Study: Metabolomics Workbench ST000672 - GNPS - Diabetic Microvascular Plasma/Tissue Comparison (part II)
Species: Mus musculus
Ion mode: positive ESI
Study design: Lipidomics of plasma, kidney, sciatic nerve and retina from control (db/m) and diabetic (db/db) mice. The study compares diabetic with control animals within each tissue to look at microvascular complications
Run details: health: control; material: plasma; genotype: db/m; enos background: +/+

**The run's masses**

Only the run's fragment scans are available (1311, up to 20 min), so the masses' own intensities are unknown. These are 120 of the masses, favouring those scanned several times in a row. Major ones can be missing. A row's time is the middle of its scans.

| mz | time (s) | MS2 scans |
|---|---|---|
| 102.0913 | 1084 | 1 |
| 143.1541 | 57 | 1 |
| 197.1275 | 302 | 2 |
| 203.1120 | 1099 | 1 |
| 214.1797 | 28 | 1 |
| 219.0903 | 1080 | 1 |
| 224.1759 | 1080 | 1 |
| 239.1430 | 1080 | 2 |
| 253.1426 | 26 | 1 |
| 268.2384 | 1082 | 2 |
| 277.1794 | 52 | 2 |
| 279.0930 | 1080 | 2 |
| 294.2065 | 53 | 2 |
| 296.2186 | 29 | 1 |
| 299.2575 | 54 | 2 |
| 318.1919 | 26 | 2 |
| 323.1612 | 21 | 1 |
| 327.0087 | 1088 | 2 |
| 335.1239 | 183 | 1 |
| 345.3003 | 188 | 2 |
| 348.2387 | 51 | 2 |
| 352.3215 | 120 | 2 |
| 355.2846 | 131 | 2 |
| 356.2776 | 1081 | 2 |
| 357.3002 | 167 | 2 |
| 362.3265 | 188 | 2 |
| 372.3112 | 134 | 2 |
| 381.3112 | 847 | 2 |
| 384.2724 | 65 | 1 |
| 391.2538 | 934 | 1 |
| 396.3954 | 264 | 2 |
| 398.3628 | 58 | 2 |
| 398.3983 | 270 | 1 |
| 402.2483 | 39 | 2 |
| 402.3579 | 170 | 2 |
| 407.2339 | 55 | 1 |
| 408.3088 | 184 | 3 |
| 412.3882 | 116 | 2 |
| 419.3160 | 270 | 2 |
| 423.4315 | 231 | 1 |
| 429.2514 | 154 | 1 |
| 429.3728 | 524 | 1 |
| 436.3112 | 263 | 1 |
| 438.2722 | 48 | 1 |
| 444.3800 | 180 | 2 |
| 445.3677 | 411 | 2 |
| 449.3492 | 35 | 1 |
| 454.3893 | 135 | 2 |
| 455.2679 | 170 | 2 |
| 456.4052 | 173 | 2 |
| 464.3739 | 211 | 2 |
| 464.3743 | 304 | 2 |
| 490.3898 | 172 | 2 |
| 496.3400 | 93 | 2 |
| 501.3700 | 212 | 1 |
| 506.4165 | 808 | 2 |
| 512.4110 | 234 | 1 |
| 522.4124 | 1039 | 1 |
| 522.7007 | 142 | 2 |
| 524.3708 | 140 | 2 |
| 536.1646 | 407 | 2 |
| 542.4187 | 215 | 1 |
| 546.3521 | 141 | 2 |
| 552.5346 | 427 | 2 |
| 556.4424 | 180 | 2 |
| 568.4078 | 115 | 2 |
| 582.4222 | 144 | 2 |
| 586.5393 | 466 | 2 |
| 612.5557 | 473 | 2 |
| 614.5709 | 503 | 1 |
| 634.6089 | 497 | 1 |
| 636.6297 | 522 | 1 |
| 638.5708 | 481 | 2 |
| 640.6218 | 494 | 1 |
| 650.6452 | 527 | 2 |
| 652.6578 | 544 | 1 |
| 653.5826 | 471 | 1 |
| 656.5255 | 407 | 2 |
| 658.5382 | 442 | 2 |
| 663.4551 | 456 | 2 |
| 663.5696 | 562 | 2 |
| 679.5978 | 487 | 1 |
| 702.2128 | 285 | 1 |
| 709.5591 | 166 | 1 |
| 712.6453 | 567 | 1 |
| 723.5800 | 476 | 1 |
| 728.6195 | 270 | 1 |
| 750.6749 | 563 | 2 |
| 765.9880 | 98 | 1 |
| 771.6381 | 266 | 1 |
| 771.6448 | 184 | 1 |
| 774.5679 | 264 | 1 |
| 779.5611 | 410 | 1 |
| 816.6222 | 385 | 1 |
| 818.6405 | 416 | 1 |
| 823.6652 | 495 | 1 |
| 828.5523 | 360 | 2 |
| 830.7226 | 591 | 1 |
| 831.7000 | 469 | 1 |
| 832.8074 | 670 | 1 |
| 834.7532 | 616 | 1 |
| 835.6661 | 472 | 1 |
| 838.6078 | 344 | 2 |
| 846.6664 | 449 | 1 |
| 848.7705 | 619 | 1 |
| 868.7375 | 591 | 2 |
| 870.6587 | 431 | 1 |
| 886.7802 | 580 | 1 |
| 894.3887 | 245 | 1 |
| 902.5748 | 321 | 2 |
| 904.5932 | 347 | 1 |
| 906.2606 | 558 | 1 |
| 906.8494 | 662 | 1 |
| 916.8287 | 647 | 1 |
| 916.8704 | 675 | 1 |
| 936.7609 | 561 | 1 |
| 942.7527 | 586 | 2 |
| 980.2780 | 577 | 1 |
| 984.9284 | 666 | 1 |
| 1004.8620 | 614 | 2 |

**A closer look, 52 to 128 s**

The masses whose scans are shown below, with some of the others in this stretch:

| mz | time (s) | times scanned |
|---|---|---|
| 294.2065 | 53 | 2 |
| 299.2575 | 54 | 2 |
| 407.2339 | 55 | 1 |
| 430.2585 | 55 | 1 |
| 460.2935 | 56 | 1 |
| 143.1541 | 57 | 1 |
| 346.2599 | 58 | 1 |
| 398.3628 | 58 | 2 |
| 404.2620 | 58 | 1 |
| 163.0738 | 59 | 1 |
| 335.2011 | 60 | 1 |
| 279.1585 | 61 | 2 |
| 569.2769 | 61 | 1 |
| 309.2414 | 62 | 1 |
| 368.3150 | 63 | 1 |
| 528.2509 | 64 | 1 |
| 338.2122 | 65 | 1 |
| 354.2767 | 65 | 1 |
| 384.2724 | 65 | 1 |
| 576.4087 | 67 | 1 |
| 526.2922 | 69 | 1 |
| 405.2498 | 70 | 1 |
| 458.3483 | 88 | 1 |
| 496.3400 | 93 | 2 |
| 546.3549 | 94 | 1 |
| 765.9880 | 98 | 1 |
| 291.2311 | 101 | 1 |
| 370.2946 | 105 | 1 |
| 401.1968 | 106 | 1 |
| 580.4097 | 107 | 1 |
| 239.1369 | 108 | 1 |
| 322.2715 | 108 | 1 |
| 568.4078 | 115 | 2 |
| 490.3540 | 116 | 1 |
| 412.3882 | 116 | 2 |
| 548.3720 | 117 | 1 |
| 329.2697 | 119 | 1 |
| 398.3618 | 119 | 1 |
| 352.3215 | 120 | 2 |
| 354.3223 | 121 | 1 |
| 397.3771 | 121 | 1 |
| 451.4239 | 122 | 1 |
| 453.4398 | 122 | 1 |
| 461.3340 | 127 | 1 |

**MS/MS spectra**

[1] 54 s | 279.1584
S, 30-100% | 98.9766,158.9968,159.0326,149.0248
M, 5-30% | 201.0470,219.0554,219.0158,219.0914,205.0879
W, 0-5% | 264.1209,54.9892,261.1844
Reads as calcium adduct ion (CaC10H27N2O4+). Confidence 0.73.

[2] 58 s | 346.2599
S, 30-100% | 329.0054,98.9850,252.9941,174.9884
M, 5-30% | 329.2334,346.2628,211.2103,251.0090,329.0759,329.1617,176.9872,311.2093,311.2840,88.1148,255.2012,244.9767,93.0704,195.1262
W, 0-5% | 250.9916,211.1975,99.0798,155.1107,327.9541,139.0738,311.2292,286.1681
Losses from the precursor: NH3 to 329.2334. Low-mass fragments fit 93.0704 C7H9+.

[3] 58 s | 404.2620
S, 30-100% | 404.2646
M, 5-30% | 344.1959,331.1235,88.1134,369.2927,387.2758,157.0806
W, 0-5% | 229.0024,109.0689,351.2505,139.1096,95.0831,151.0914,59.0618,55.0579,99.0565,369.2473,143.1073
Low-mass fragments fit 99.0565 C4H7N2O+, 88.1134 C5H14N+.

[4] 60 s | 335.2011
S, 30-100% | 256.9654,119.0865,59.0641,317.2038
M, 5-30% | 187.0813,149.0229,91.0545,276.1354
Low-mass fragments fit 119.0865 C9H11+, 91.0545 C7H7+.

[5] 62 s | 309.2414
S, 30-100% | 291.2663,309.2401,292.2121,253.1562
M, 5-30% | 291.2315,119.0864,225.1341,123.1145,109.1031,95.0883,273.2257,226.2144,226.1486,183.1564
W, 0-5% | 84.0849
Losses from the precursor: H2O to 291.2315. Low-mass fragments fit 119.0864 C9H11+.

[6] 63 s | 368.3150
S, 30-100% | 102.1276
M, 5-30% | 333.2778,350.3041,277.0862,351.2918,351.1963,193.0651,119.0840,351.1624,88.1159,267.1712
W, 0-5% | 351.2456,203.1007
Ion formula C22H42NO3+; adduct and structure open. Confidence 0.96.
Peak assignments:
  102.1276: C6H16N+
  333.2778: C22H37O2+ (loss of H2O + NH3)
  351.2918: C22H39O3+ (loss of NH3)

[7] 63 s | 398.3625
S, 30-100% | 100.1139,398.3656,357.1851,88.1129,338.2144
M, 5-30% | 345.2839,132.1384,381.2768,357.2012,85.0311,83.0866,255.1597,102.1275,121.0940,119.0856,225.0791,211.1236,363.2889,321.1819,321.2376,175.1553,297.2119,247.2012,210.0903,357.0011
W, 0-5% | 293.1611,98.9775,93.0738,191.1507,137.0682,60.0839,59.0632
Ion formula C24H48NO3+; adduct and structure open.

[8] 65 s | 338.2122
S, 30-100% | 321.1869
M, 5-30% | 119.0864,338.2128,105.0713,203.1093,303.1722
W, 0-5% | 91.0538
Ion formula C22H28NO2+; adduct and structure open. Confidence 1.00.
Peak assignments:
  91.0538: C7H7+
  105.0713: C8H9+
  119.0864: C9H11+
  321.1869: C22H25O2+ (loss of NH3)
  338.2128: precursor

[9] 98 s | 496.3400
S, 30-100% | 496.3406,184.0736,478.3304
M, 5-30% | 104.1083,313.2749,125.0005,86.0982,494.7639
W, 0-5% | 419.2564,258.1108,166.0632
[M+H]+ of LPC 16:0, C24H50NO7P (rule-based lipid annotation).
Peak assignments:
  104.1083: C5H14NO+
  125.0005: C2H6O4P+
  166.0632: C5H13NO3P+
  184.0736: C5H15NO4P+
  258.1108: C8H21NO6P+
  313.2749: C19H37O3+
  419.2564: C21H40O6P+
  478.3304: C24H49NO6P+ (loss of H2O)
  496.3406: precursor

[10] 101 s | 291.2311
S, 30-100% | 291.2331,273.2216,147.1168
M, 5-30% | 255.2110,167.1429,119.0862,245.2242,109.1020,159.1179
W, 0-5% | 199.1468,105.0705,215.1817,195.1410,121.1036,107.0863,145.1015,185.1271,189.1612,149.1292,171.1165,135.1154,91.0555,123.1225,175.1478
C19H31O2+; most likely C19H30O2 as [M+H]+. No structure assigned. Confidence 0.95.
Peak assignments:
  105.0705: C8H9+
  107.0863: C8H11+
  109.1020: C8H13+
  119.0862: C9H11+
  147.1168: C11H15+
  159.1179: C12H15+
  167.1429: C11H19O+
  215.1817: C16H23+ (loss of C3H8O2)
  255.2110: C19H27+ (loss of 2 H2O)
  273.2216: C19H29O+ (loss of H2O)
  291.2331: precursor

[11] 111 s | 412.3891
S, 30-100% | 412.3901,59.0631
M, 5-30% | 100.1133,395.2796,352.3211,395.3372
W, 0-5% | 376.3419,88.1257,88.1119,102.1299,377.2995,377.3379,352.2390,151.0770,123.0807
Low-mass fragments fit 100.1133 C6H14N+, 88.1119 C5H14N+.

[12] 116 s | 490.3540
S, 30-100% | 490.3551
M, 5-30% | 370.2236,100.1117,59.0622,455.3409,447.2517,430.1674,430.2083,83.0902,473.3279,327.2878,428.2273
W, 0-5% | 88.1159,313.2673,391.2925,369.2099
Losses from the precursor: NH3 to 473.3279. Low-mass fragments fit 100.1117 C6H14N+.

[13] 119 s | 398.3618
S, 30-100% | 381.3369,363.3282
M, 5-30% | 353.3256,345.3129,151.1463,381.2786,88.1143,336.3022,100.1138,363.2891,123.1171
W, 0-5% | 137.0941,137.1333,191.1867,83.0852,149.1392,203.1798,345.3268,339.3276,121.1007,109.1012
C24H48NO3+; most likely C24H44O3 as [M+NH4]+. No structure assigned. Confidence 0.93.
Structure candidates for C24H44O3 [M+NH4]+, most likely first:
  O=C1CCCCCCCCCCCCCCCCCCC(=O)OCCCC1 (in silico): 0.07
  other: 0.93
Peak assignments:
  123.1171: C9H15+
  137.1333: C10H17+
  363.3282: C24H43O2+ (loss of H2O + NH3)
  381.3369: C24H45O3+ (loss of NH3)

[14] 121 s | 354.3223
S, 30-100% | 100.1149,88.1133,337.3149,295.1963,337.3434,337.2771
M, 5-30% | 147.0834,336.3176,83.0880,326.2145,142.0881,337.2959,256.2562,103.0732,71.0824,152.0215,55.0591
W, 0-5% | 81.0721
Losses from the precursor: NH3 to 337.2959. Low-mass fragments fit 88.1133 C5H14N+.

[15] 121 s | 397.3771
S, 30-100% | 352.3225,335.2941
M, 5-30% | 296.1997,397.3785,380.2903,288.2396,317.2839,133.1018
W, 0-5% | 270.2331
Losses from the precursor: C2H7N to 352.3225. Low-mass fragments fit 133.1018 C10H13+. Candidate ion formulas, none certain: C24H49N2O2+, score 0.08.

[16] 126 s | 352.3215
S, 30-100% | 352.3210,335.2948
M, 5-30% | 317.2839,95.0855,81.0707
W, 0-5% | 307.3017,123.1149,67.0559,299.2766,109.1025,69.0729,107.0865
Ion formula C22H42NO2+; adduct and structure open. Confidence 0.99.
Peak assignments:
  81.0707: C6H9+
  95.0855: C7H11+
  307.3017: C21H39O+ (loss of CH3NO)
  317.2839: C22H37O+ (loss of H2O + NH3)
  335.2948: C22H39O2+ (loss of NH3)
  352.3210: precursor

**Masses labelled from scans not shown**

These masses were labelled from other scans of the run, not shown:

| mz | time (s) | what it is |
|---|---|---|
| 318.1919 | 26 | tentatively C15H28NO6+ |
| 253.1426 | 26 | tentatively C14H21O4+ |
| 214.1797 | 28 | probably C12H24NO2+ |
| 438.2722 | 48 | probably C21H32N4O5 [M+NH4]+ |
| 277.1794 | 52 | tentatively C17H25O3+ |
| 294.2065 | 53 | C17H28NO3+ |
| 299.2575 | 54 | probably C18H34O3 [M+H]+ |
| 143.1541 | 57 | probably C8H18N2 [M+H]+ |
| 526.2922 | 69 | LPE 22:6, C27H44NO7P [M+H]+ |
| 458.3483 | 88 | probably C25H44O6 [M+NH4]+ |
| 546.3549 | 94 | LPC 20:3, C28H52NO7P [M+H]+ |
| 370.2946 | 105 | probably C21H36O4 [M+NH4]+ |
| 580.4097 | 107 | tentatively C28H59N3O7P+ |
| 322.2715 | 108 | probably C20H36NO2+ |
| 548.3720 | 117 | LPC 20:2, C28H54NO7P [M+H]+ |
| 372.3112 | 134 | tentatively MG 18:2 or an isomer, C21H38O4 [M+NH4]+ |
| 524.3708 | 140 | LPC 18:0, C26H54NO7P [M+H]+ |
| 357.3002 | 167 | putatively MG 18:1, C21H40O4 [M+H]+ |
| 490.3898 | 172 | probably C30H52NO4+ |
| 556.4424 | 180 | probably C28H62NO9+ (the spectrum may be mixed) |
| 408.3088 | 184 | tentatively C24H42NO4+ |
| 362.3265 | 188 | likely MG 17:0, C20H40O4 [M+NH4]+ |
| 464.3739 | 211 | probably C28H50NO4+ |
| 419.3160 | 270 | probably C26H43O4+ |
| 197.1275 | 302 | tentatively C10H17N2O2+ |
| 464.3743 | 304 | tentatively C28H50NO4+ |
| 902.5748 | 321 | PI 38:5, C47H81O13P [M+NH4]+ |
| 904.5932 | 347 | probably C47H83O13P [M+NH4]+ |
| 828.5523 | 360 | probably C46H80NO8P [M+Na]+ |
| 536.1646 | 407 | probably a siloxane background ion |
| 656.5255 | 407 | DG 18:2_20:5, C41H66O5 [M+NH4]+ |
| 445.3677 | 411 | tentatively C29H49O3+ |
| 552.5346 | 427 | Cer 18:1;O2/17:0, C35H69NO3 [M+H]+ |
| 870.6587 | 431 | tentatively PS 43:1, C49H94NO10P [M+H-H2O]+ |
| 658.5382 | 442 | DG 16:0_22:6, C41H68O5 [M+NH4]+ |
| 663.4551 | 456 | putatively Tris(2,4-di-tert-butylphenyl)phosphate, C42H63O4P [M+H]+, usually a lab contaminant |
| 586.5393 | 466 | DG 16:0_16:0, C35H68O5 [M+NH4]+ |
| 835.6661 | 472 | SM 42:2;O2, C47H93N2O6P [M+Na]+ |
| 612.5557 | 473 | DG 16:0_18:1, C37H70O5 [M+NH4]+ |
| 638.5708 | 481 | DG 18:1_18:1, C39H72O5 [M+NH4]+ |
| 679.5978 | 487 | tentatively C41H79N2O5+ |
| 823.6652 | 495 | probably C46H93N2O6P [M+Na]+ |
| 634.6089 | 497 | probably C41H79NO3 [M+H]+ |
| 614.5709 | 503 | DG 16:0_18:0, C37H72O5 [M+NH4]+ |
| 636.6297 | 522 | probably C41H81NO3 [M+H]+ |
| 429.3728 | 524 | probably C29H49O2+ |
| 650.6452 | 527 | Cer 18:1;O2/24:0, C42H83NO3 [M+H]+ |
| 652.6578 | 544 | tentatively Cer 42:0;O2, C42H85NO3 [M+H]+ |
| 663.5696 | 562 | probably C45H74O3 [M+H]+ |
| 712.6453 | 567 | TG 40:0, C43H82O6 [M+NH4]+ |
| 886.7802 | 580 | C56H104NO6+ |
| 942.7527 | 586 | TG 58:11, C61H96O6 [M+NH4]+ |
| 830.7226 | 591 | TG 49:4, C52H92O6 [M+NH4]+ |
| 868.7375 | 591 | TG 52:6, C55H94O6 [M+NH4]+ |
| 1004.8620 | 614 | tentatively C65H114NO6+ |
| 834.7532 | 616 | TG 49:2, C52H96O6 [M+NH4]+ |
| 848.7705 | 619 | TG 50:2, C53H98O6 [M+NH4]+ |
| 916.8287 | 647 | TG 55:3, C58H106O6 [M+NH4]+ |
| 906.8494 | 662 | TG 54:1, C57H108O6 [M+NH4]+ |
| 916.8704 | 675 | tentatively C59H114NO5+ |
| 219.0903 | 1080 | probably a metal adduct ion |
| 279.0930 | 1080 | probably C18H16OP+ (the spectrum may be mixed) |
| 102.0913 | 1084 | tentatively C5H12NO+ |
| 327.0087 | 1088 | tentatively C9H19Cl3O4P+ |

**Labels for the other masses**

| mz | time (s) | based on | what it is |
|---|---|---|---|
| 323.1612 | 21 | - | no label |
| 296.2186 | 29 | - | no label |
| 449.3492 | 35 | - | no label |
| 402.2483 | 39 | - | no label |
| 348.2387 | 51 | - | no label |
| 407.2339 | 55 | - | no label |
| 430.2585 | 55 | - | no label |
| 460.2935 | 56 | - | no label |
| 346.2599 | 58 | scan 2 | no label |
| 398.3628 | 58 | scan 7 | probably C24H48NO3+ |
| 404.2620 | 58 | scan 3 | no label |
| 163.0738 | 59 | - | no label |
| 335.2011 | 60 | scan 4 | no label |
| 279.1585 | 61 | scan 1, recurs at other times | probably a calcium adduct ion (perhaps background, or a peak's tail) |
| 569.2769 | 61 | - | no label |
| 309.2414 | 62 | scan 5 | no label |
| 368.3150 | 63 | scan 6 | C22H42NO3+ |
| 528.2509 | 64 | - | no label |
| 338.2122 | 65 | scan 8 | C22H28NO2+ |
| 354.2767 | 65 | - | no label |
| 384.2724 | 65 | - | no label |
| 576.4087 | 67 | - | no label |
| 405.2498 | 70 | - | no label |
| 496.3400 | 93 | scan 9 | LPC 16:0, C24H50NO7P [M+H]+ |
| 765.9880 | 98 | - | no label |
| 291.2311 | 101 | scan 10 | probably C19H30O2 [M+H]+ |
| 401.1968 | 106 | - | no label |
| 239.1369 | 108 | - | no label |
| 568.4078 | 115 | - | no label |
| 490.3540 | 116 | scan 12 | no label |
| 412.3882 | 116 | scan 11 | no label |
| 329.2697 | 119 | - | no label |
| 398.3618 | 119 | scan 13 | probably C24H44O3 [M+NH4]+ |
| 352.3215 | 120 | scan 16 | C22H42NO2+ |
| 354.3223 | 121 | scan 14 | no label |
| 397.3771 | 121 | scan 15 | no label |
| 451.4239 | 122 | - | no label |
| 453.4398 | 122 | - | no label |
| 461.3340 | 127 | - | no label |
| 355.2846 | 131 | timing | probably [M+H]+ of the molecule that gives 372.3112 (tentatively MG 18:2 or an isomer) |
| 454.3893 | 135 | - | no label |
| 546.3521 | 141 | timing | probably [M+Na]+ of the molecule that gives 524.3708 (LPC 18:0) |
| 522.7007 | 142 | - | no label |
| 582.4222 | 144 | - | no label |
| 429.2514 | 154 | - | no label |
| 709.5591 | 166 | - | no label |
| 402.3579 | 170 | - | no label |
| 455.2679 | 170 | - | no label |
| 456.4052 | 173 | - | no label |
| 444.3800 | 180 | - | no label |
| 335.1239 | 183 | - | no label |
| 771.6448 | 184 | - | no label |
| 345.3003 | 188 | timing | probably [M+H]+ of the molecule that gives 362.3265 (likely MG 17:0) |
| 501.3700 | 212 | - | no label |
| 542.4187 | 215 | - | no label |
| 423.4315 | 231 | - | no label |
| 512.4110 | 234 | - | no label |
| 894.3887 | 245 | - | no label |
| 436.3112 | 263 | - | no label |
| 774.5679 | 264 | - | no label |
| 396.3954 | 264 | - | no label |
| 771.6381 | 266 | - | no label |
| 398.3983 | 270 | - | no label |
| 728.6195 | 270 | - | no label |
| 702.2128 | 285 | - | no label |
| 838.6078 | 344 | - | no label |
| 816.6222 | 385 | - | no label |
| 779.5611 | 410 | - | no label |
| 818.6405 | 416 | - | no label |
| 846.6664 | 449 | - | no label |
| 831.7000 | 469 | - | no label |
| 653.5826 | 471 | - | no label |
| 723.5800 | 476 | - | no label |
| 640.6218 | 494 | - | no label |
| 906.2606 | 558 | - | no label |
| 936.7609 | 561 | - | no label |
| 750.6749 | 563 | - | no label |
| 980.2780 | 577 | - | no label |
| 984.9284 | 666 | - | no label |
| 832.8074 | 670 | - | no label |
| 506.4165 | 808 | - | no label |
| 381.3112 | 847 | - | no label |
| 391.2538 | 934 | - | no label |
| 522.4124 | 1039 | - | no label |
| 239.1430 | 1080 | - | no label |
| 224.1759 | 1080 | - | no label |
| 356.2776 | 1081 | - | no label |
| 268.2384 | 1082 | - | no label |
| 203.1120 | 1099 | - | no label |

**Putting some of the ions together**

- At 134 s, 2 masses probably come from one molecule, tentatively MG 18:2 or an isomer (C21H38O4): 372.3112 [M+NH4]+ and 355.2846 [M+H]+.
- At 140 s, 2 masses probably come from one molecule, LPC 18:0 (C26H54NO7P): 524.3708 [M+H]+ and 546.3521 [M+Na]+.
- At 188 s, 2 masses probably come from one molecule, likely MG 17:0 (C20H40O4): 362.3265 [M+NH4]+ and 345.3003 [M+H]+.